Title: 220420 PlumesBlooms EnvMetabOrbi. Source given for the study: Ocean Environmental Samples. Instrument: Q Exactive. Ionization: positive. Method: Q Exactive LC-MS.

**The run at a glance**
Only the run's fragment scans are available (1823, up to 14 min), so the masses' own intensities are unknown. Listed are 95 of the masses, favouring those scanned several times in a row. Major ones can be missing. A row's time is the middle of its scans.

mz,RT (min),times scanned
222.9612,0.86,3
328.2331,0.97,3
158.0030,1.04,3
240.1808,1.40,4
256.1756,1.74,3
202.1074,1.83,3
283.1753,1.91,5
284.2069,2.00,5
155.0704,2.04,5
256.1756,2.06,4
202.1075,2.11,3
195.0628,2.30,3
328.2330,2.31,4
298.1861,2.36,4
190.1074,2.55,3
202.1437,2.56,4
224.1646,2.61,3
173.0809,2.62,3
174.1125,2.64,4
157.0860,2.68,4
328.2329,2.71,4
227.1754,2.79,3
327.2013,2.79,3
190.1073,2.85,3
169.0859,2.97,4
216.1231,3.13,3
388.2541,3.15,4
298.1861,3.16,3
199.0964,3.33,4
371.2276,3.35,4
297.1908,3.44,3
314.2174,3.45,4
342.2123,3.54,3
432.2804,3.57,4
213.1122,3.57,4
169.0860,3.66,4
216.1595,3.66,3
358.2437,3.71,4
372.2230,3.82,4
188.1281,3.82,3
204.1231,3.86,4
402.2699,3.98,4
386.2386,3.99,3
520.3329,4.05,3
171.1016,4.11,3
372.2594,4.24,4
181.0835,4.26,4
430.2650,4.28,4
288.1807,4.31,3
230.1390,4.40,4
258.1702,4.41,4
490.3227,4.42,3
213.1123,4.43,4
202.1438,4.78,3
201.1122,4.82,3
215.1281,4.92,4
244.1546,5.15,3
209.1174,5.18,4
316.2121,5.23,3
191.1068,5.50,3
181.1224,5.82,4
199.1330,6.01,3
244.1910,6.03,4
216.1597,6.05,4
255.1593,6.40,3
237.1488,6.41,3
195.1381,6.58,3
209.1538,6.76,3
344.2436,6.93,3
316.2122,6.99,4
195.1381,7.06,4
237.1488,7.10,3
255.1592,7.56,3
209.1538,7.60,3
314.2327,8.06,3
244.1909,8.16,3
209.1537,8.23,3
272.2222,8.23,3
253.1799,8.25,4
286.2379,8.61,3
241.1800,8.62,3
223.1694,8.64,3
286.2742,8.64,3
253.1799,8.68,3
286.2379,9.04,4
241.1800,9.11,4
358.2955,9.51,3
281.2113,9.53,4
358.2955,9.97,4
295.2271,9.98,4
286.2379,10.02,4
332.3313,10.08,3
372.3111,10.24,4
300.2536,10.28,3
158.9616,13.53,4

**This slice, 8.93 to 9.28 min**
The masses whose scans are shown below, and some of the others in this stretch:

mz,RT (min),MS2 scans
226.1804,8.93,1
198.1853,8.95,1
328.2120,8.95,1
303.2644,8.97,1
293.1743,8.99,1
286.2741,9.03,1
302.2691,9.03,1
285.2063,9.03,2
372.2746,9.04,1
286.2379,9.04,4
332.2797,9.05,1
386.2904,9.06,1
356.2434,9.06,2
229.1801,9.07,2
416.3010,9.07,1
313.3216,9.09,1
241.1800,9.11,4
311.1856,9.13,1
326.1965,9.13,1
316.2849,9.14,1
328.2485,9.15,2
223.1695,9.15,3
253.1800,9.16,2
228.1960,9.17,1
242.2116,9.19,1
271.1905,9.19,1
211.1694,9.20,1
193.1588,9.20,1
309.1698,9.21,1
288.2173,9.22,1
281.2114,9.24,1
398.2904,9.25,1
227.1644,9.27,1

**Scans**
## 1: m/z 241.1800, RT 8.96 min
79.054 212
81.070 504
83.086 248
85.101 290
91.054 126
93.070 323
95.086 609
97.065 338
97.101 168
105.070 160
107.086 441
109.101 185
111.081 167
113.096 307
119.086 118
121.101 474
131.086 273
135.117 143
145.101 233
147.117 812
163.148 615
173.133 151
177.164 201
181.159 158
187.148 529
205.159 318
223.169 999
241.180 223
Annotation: Level 3: related to FA 18:2;O, with -C4H8 (-56.0626 Da). Formula C14H24O3, [M+H]+. Probably C4H8 fewer (shorter chain); the site is not known. The formula is firmer than the structure.
Peak assignments:
79.054 C6H7+
81.070 C6H9+
83.086 C6H11+
91.054 C7H7+
93.070 C7H9+
95.086 C7H11+
97.065 C6H9O+
97.101 C7H13+
105.070 C8H9+
107.086 C8H11+
109.101 C8H13+
111.081 C7H11O+
119.086 C9H11+
131.086 C10H11+
135.117 C10H15+
145.101 C11H13+
147.117 C11H15+
163.148 C12H19+ (loss of C2H6O3)
173.133 C13H17+
177.164 C13H21+ (loss of CH2O2 + H2O)
181.159 C12H21O+ (loss of C2H4O2)
187.148 C14H19+ (loss of 3 H2O)
205.159 C14H21O+ (loss of 2 H2O)
223.169 C14H23O2+ (loss of H2O)
241.180 C14H25O3+ (precursor)

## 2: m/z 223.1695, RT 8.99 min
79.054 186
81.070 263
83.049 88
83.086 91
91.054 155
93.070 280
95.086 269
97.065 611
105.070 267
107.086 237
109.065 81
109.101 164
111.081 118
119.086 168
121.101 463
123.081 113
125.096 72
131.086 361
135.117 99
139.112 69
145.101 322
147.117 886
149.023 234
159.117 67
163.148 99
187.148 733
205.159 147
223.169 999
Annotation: Elutes with scan 1, and the two masses fit one molecule, C14H24O3, as [M+H]+ there and [M+H-H2O]+ here. The ion is then C14H23O2+.
Peak assignments:
79.054 C6H7+
81.070 C6H9+
83.049 C5H7O+
83.086 C6H11+
91.054 C7H7+
93.070 C7H9+
95.086 C7H11+
97.065 C6H9O+
105.070 C8H9+
107.086 C8H11+
109.065 C7H9O+
109.101 C8H13+
111.081 C7H11O+
119.086 C9H11+
123.081 C8H11O+
125.096 C8H13O+ (loss of C6H10O)
135.117 C10H15+ (loss of C4H8O2)
139.112 C9H15O+ (loss of C5H8O)
145.101 C11H13+
147.117 C11H15+ (loss of C3H8O2)
159.117 C12H15+
163.148 C12H19+ (loss of C2H4O2)
187.148 C14H19+ (loss of 2 H2O)
205.159 C14H21O+ (loss of H2O)
223.169 C14H23O2+ (precursor)

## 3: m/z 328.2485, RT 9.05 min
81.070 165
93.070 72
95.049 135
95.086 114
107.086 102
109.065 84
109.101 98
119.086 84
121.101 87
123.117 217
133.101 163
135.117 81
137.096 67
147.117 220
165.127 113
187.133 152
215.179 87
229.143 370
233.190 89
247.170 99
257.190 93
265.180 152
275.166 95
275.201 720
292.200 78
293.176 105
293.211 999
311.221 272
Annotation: Likely formula C18H30O4 ([M+NH4]+, ion C18H34NO4+). (p = 0.91).
Peak assignments:
81.070 C6H9+
93.070 C7H9+
95.049 C6H7O+
95.086 C7H11+
107.086 C8H11+
109.065 C7H9O+
109.101 C8H13+
119.086 C9H11+
123.117 C9H15+
135.117 C10H15+
137.096 C9H13O+
147.117 C11H15+
165.127 C11H17O+
187.133 C10H19O3+
215.179 C16H23+
229.143 C12H21O4+ (loss of C6H13N)
233.190 C16H25O+
247.170 C16H23O2+
257.190 C18H25O+
265.180 C16H25O3+
275.201 C18H27O2+ (loss of 2 H2O + NH3)
293.211 C18H29O3+ (loss of H2O + NH3)

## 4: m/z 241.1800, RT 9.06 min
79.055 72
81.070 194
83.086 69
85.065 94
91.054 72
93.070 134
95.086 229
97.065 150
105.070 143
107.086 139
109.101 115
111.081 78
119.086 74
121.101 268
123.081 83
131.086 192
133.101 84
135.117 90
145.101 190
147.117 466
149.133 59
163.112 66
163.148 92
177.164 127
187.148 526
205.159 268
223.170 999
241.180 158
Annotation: Ion formula C14H25O3+; adduct and structure open. (p = 0.98).
Peak assignments:
79.055 C6H7+
81.070 C6H9+
83.086 C6H11+
85.065 C5H9O+
91.054 C7H7+
93.070 C7H9+
95.086 C7H11+
97.065 C6H9O+
105.070 C8H9+
107.086 C8H11+
109.101 C8H13+
111.081 C7H11O+
119.086 C9H11+
123.081 C8H11O+
131.086 C10H11+
135.117 C10H15+
145.101 C11H13+
147.117 C11H15+
149.133 C11H17+ (loss of C3H8O3)
163.112 C11H15O+
163.148 C12H19+ (loss of C2H6O3)
177.164 C13H21+ (loss of CH2O2 + H2O)
187.148 C14H19+ (loss of 3 H2O)
205.159 C14H21O+ (loss of 2 H2O)
223.170 C14H23O2+ (loss of H2O)
241.180 C14H25O3+ (precursor)

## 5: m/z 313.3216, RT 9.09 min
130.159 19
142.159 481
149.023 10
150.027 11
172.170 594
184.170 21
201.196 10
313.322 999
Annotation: Likely formula C19H40N2O ([M+H]+, ion C19H41N2O+). (p = 1.00). Likely class: Carboxylic acids and derivatives.
Structure candidates for C19H40N2O [M+H]+, most likely first:
CCCCCCCCNCCC(=O)NCCCCCCCC (in silico) 0.10
none of these 0.90
Peak assignments:
142.159 C9H20N+
172.170 C10H22NO+
313.322 C19H41N2O+ (precursor)

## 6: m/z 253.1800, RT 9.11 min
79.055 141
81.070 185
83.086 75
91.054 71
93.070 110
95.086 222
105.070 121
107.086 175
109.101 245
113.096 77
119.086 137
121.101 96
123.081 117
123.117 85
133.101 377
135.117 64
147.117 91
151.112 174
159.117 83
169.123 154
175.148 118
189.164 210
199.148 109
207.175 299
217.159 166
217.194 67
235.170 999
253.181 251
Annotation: Likely formula C15H24O3 ([M+H]+, ion C15H25O3+). (p = 0.87).
Peak assignments:
79.055 C6H7+
81.070 C6H9+
83.086 C6H11+
91.054 C7H7+
93.070 C7H9+
95.086 C7H11+
105.070 C8H9+
107.086 C8H11+
109.101 C8H13+
113.096 C7H13O+
119.086 C9H11+
123.081 C8H11O+
123.117 C9H15+
135.117 C10H15+
147.117 C11H15+
151.112 C10H15O+
159.117 C12H15+
169.123 C10H17O2+ (loss of C5H8O)
175.148 C13H19+ (loss of C2H6O3)
189.164 C14H21+ (loss of CH2O2 + H2O)
199.148 C15H19+ (loss of 3 H2O)
207.175 C14H23O+ (loss of CH2O2)
217.159 C15H21O+ (loss of 2 H2O)
235.170 C15H23O2+ (loss of H2O)
253.181 C15H25O3+ (precursor)

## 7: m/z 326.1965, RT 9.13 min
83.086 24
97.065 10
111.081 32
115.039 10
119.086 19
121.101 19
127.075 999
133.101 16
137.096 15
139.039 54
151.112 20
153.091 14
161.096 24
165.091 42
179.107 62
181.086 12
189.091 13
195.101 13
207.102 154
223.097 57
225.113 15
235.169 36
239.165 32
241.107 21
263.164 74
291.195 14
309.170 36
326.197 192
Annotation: Ion formula C17H28NO5+; adduct and structure open. (p = 0.99).
Peak assignments:
127.075 C7H11O2+
139.039 C7H7O3+
165.091 C10H13O2+
179.107 C11H15O2+
207.102 C12H15O3+
223.097 C12H15O4+
263.164 C16H23O3+ (loss of CH5NO2)
326.197 C17H28NO5+ (precursor)

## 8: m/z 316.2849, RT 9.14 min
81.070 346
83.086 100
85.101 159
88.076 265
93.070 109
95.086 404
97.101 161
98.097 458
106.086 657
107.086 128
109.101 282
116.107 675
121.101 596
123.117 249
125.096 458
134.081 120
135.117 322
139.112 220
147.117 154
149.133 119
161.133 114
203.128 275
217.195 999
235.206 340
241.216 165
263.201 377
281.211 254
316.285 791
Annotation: Best ion formula, uncertain: C18H38NO3+. (p = 0.85).
Peak assignments:
81.070 C6H9+
83.086 C6H11+
85.101 C6H13+
88.076 C4H10NO+
93.070 C7H9+
95.086 C7H11+
97.101 C7H13+
98.097 C6H12N+
106.086 C4H12NO2+
107.086 C8H11+
109.101 C8H13+
116.107 C6H14NO+
123.117 C9H15+
125.096 C8H13O+
134.081 C5H12NO3+
135.117 C10H15+
139.112 C9H15O+
147.117 C11H15+
149.133 C11H17+
161.133 C12H17+
217.195 C16H25+
235.206 C16H27O+
241.216 C15H29O2+ (loss of C3H9NO)
316.285 C18H38NO3+ (precursor)

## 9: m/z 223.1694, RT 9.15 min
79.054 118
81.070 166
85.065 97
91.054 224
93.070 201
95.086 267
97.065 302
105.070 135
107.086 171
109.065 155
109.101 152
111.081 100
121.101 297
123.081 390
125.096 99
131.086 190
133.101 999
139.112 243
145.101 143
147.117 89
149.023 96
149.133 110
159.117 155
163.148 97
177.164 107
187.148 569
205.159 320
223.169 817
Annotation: Appears at about the same time as scan 1, and together they fit one molecule, C14H24O3, as [M+H]+ there and [M+H-H2O]+ here. That would make the ion C14H23O2+.
Peak assignments:
79.054 C6H7+
81.070 C6H9+
85.065 C5H9O+
91.054 C7H7+
93.070 C7H9+
95.086 C7H11+
97.065 C6H9O+
105.070 C8H9+
107.086 C8H11+
109.065 C7H9O+
109.101 C8H13+
111.081 C7H11O+
123.081 C8H11O+
125.096 C8H13O+ (loss of C6H10O)
139.112 C9H15O+ (loss of C5H8O)
145.101 C11H13+
147.117 C11H15+ (loss of C3H8O2)
149.133 C11H17+ (loss of C3H6O2)
159.117 C12H15+
163.148 C12H19+ (loss of C2H4O2)
177.164 C13H21+ (loss of CH2O2)
187.148 C14H19+ (loss of 2 H2O)
205.159 C14H21O+ (loss of H2O)
223.169 C14H23O2+ (precursor)

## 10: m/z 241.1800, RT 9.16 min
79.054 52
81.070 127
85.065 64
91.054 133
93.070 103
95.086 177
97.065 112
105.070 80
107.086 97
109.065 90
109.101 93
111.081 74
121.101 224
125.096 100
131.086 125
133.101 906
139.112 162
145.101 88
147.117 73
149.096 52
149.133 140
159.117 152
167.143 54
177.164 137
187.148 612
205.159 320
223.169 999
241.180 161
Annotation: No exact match. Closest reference: FA 18:2;O ([M+H]+ 297.2424), shifted by -56.0626 (-C4H8). Likely C14H24O3, observed as [M+H]+. The formula is firmer than the structure.
Peak assignments:
79.054 C6H7+
81.070 C6H9+
91.054 C7H7+
93.070 C7H9+
95.086 C7H11+
97.065 C6H9O+
105.070 C8H9+
107.086 C8H11+
109.065 C7H9O+
109.101 C8H13+
111.081 C7H11O+
125.096 C8H13O+
131.086 C10H11+
139.112 C9H15O+
145.101 C11H13+
147.117 C11H15+
149.133 C11H17+ (loss of C3H8O3)
159.117 C12H15+
167.143 C11H19O+ (loss of C3H6O2)
177.164 C13H21+ (loss of CH2O2 + H2O)
187.148 C14H19+ (loss of 3 H2O)
205.159 C14H21O+ (loss of 2 H2O)
223.169 C14H23O2+ (loss of H2O)
241.180 C14H25O3+ (precursor)

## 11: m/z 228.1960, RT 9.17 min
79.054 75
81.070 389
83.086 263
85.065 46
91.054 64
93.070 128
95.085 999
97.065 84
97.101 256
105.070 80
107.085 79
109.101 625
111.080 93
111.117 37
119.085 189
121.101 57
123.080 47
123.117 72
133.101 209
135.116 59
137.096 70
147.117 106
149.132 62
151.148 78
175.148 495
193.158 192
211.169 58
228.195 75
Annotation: Ion formula C13H26NO2+; adduct and structure open. (p = 1.00). Likely class: Fatty Acyls.
Peak assignments:
79.054 C6H7+
81.070 C6H9+
83.086 C6H11+
85.065 C5H9O+
91.054 C7H7+
93.070 C7H9+
95.085 C7H11+
97.065 C6H9O+
97.101 C7H13+
105.070 C8H9+
107.085 C8H11+
109.101 C8H13+
111.080 C7H11O+
119.085 C9H11+
123.080 C8H11O+
123.117 C9H15+
135.116 C10H15+
147.117 C11H15+
149.132 C11H17+
151.148 C11H19+ (loss of C2H7NO2)
175.148 C13H19+ (loss of 2 H2O + NH3)
193.158 C13H21O+ (loss of H2O + NH3)
211.169 C13H23O2+ (loss of NH3)
228.195 C13H26NO2+ (precursor)

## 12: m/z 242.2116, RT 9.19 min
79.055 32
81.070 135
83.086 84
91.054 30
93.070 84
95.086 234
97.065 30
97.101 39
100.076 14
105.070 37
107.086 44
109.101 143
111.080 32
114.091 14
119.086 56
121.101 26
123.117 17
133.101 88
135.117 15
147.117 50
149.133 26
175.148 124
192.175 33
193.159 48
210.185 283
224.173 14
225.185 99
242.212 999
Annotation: Ion formula C14H28NO2+; adduct and structure open. (p = 1.00).
Peak assignments:
79.055 C6H7+
81.070 C6H9+
83.086 C6H11+
91.054 C7H7+
93.070 C7H9+
95.086 C7H11+
97.065 C6H9O+
97.101 C7H13+
100.076 C5H10NO+
105.070 C8H9+
107.086 C8H11+
109.101 C8H13+
111.080 C7H11O+
114.091 C6H12NO+
119.086 C9H11+
123.117 C9H15+
147.117 C11H15+
149.133 C11H17+
175.148 C13H19+
192.175 C13H22N+
193.159 C13H21O+
210.185 C13H24NO+ (loss of CH4O)
225.185 C14H25O2+ (loss of NH3)
242.212 C14H28NO2+ (precursor)

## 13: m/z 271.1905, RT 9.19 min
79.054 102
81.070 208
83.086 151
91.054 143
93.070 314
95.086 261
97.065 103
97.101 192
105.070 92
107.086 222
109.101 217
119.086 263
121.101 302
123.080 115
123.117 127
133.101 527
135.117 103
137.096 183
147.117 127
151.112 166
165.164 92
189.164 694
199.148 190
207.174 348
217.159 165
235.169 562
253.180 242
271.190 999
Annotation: Ion formula C15H27O4+; adduct and structure open. (p = 1.00). Likely class: Fatty Acyls.
Peak assignments:
79.054 C6H7+
81.070 C6H9+
83.086 C6H11+
91.054 C7H7+
93.070 C7H9+
95.086 C7H11+
97.065 C6H9O+
97.101 C7H13+
105.070 C8H9+
107.086 C8H11+
109.101 C8H13+
119.086 C9H11+
123.080 C8H11O+
123.117 C9H15+
135.117 C10H15+
137.096 C9H13O+
147.117 C11H15+
151.112 C10H15O+
165.164 C12H21+
189.164 C14H21+
199.148 C15H19+
207.174 C14H23O+ (loss of CH2O2 + H2O)
217.159 C15H21O+ (loss of 3 H2O)
235.169 C15H23O2+ (loss of 2 H2O)
253.180 C15H25O3+ (loss of H2O)
271.190 C15H27O4+ (precursor)

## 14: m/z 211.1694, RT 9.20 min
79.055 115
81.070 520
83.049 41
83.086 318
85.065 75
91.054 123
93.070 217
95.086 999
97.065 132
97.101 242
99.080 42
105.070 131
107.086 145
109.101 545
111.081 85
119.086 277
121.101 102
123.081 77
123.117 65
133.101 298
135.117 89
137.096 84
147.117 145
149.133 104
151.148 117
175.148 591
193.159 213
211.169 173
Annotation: Level 3: related to the [M+H-H2O]+ ion of 3-hydroxylauric acid, CCCCCCCCCC(O)CC(=O)O, with +C (+12.0000 Da). Ion formula C13H23O2+. The formula is firmer than the structure.
Peak assignments:
79.055 C6H7+
81.070 C6H9+
83.049 C5H7O+
83.086 C6H11+
85.065 C5H9O+
91.054 C7H7+
93.070 C7H9+
95.086 C7H11+
97.065 C6H9O+
97.101 C7H13+
99.080 C6H11O+
105.070 C8H9+
107.086 C8H11+
109.101 C8H13+
111.081 C7H11O+
123.081 C8H11O+ (loss of C5H12O)
123.117 C9H15+ (loss of C4H8O2)
135.117 C10H15+ (loss of C3H8O2)
137.096 C9H13O+ (loss of C4H10O)
147.117 C11H15+
149.133 C11H17+ (loss of C2H6O2)
151.148 C11H19+ (loss of C2H4O2)
175.148 C13H19+ (loss of 2 H2O)
193.159 C13H21O+ (loss of H2O)
211.169 C13H23O2+ (precursor)

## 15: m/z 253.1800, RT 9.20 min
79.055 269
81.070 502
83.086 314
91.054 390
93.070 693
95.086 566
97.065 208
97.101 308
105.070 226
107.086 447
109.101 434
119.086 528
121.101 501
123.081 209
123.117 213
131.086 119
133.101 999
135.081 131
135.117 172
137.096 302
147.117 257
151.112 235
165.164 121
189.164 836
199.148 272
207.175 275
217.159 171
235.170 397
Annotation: Ion formula C15H25O3+; adduct and structure open. (p = 1.00).
Peak assignments:
79.055 C6H7+
81.070 C6H9+
83.086 C6H11+
91.054 C7H7+
93.070 C7H9+
95.086 C7H11+
97.065 C6H9O+
97.101 C7H13+
105.070 C8H9+
107.086 C8H11+
109.101 C8H13+
119.086 C9H11+
123.081 C8H11O+
123.117 C9H15+
131.086 C10H11+
135.081 C9H11O+
135.117 C10H15+
137.096 C9H13O+
147.117 C11H15+
151.112 C10H15O+
165.164 C12H21+ (loss of C3H4O3)
189.164 C14H21+ (loss of CH2O2 + H2O)
199.148 C15H19+ (loss of 3 H2O)
207.175 C14H23O+ (loss of CH2O2)
217.159 C15H21O+ (loss of 2 H2O)
235.170 C15H23O2+ (loss of H2O)

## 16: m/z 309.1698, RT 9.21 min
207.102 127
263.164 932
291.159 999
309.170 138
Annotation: Likely formula C17H24O5 ([M+H]+, ion C17H25O5+). (p = 0.93).
Peak assignments:
207.102 C12H15O3+
263.164 C16H23O3+ (loss of CH2O2)
291.159 C17H23O4+ (loss of H2O)
309.170 C17H25O5+ (precursor)

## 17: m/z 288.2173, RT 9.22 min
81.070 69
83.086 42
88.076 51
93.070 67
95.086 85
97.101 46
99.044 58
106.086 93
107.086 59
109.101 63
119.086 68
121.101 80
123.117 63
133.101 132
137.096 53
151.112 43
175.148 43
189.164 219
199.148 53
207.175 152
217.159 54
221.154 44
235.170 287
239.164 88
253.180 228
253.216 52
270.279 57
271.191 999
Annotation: Ion formula C15H30NO4+; adduct and structure open. (p = 1.00).
Peak assignments:
81.070 C6H9+
83.086 C6H11+
93.070 C7H9+
95.086 C7H11+
97.101 C7H13+
99.044 C5H7O2+
107.086 C8H11+
109.101 C8H13+
119.086 C9H11+
123.117 C9H15+
137.096 C9H13O+
151.112 C10H15O+
175.148 C13H19+
189.164 C14H21+
199.148 C15H19+
207.175 C14H23O+
217.159 C15H21O+
221.154 C14H21O2+
235.170 C15H23O2+ (loss of 2 H2O + NH3)
239.164 C14H23O3+
253.180 C15H25O3+ (loss of H2O + NH3)
271.191 C15H27O4+ (loss of NH3)

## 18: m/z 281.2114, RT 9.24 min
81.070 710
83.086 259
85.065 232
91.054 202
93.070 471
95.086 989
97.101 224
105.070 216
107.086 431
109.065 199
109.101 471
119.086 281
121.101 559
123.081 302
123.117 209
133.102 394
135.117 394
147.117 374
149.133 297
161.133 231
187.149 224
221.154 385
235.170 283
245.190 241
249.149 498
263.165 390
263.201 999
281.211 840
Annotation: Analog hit: FA 18:2;O3 | [M+H-2H2O]+ | delta -12.0000 | -C. Ion formula C17H29O3+. The formula is firmer than the structure.
Peak assignments:
81.070 C6H9+
83.086 C6H11+
85.065 C5H9O+
91.054 C7H7+
93.070 C7H9+
95.086 C7H11+
97.101 C7H13+
105.070 C8H9+
107.086 C8H11+
109.065 C7H9O+
109.101 C8H13+
119.086 C9H11+
123.081 C8H11O+
123.117 C9H15+
135.117 C10H15+
147.117 C11H15+
149.133 C11H17+
161.133 C12H17+
245.190 C17H25O+ (loss of 2 H2O)
263.201 C17H27O2+ (loss of H2O)
281.211 C17H29O3+ (precursor)

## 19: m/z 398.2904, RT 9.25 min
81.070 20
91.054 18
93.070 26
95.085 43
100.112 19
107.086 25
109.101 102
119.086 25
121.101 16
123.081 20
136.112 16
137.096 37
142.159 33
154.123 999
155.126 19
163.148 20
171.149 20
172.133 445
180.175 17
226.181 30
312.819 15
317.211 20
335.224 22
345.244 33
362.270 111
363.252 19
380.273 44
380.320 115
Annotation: Likely formula C22H39NO5 ([M+H]+, ion C22H40NO5+). (p = 0.97). Likely class: Fatty Acyls.
Structure candidates for C22H39NO5 [M+H]+, most likely first:
O=C(O)CCCCCCCCCCCC(=O)NCC1(CC(=O)O)CCCCC1 (in silico) 0.10
none of these 0.90
Peak assignments:
95.085 C7H11+
109.101 C8H13+
154.123 C9H16NO+
172.133 C9H18NO2+
362.270 C22H36NO3+ (loss of 2 H2O)

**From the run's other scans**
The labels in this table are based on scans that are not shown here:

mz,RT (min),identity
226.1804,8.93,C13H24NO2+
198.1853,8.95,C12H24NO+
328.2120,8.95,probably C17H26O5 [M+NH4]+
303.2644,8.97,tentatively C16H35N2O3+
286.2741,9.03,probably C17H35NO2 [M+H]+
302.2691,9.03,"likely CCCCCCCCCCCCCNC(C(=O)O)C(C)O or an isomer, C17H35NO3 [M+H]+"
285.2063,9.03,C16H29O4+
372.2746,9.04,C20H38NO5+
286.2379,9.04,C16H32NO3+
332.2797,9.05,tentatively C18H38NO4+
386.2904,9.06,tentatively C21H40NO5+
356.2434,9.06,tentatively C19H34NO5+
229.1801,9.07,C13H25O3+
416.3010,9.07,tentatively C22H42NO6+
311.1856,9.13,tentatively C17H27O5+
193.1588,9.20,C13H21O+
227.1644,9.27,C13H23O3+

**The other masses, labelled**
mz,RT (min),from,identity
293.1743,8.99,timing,probably [M+H-H2O]+ of the molecule that gives 328.2120 (C17H26O5)
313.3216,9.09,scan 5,probably C19H40N2O [M+H]+
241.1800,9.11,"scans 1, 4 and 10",probably C14H24O3 [M+H]+
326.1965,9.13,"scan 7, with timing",probably [M+NH4]+ of the molecule that gives 309.1698 (C17H24O5)
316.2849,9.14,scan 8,tentatively C18H38NO3+
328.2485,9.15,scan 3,probably C18H30O4 [M+NH4]+
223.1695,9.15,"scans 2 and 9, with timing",probably [M+H-H2O]+ of the molecule that gives 241.1800 (C14H24O3)
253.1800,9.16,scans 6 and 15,probably C15H24O3 [M+H]+
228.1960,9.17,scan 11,C13H26NO2+
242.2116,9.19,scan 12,C14H28NO2+
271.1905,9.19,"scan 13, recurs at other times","C15H27O4+ (perhaps background, or a peak's tail)"
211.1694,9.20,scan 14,C13H23O2+
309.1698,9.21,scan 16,probably C17H24O5 [M+H]+
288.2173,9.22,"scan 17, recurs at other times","C15H30NO4+ (perhaps background, or a peak's tail)"
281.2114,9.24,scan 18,C17H29O3+
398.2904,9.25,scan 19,probably C22H39NO5 [M+H]+

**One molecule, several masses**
- At 8.95 min, 2 masses probably come from one molecule, C17H26O5: 328.2120 [M+NH4]+ and 293.1743 [M+H-H2O]+.
- At 9.11 min, 2 masses probably come from one molecule, C14H24O3: 241.1800 [M+H]+ and 223.1695 [M+H-H2O]+.
- At 9.21 min, 2 masses probably come from one molecule, C17H24O5: 309.1698 [M+H]+ and 326.1965 [M+NH4]+.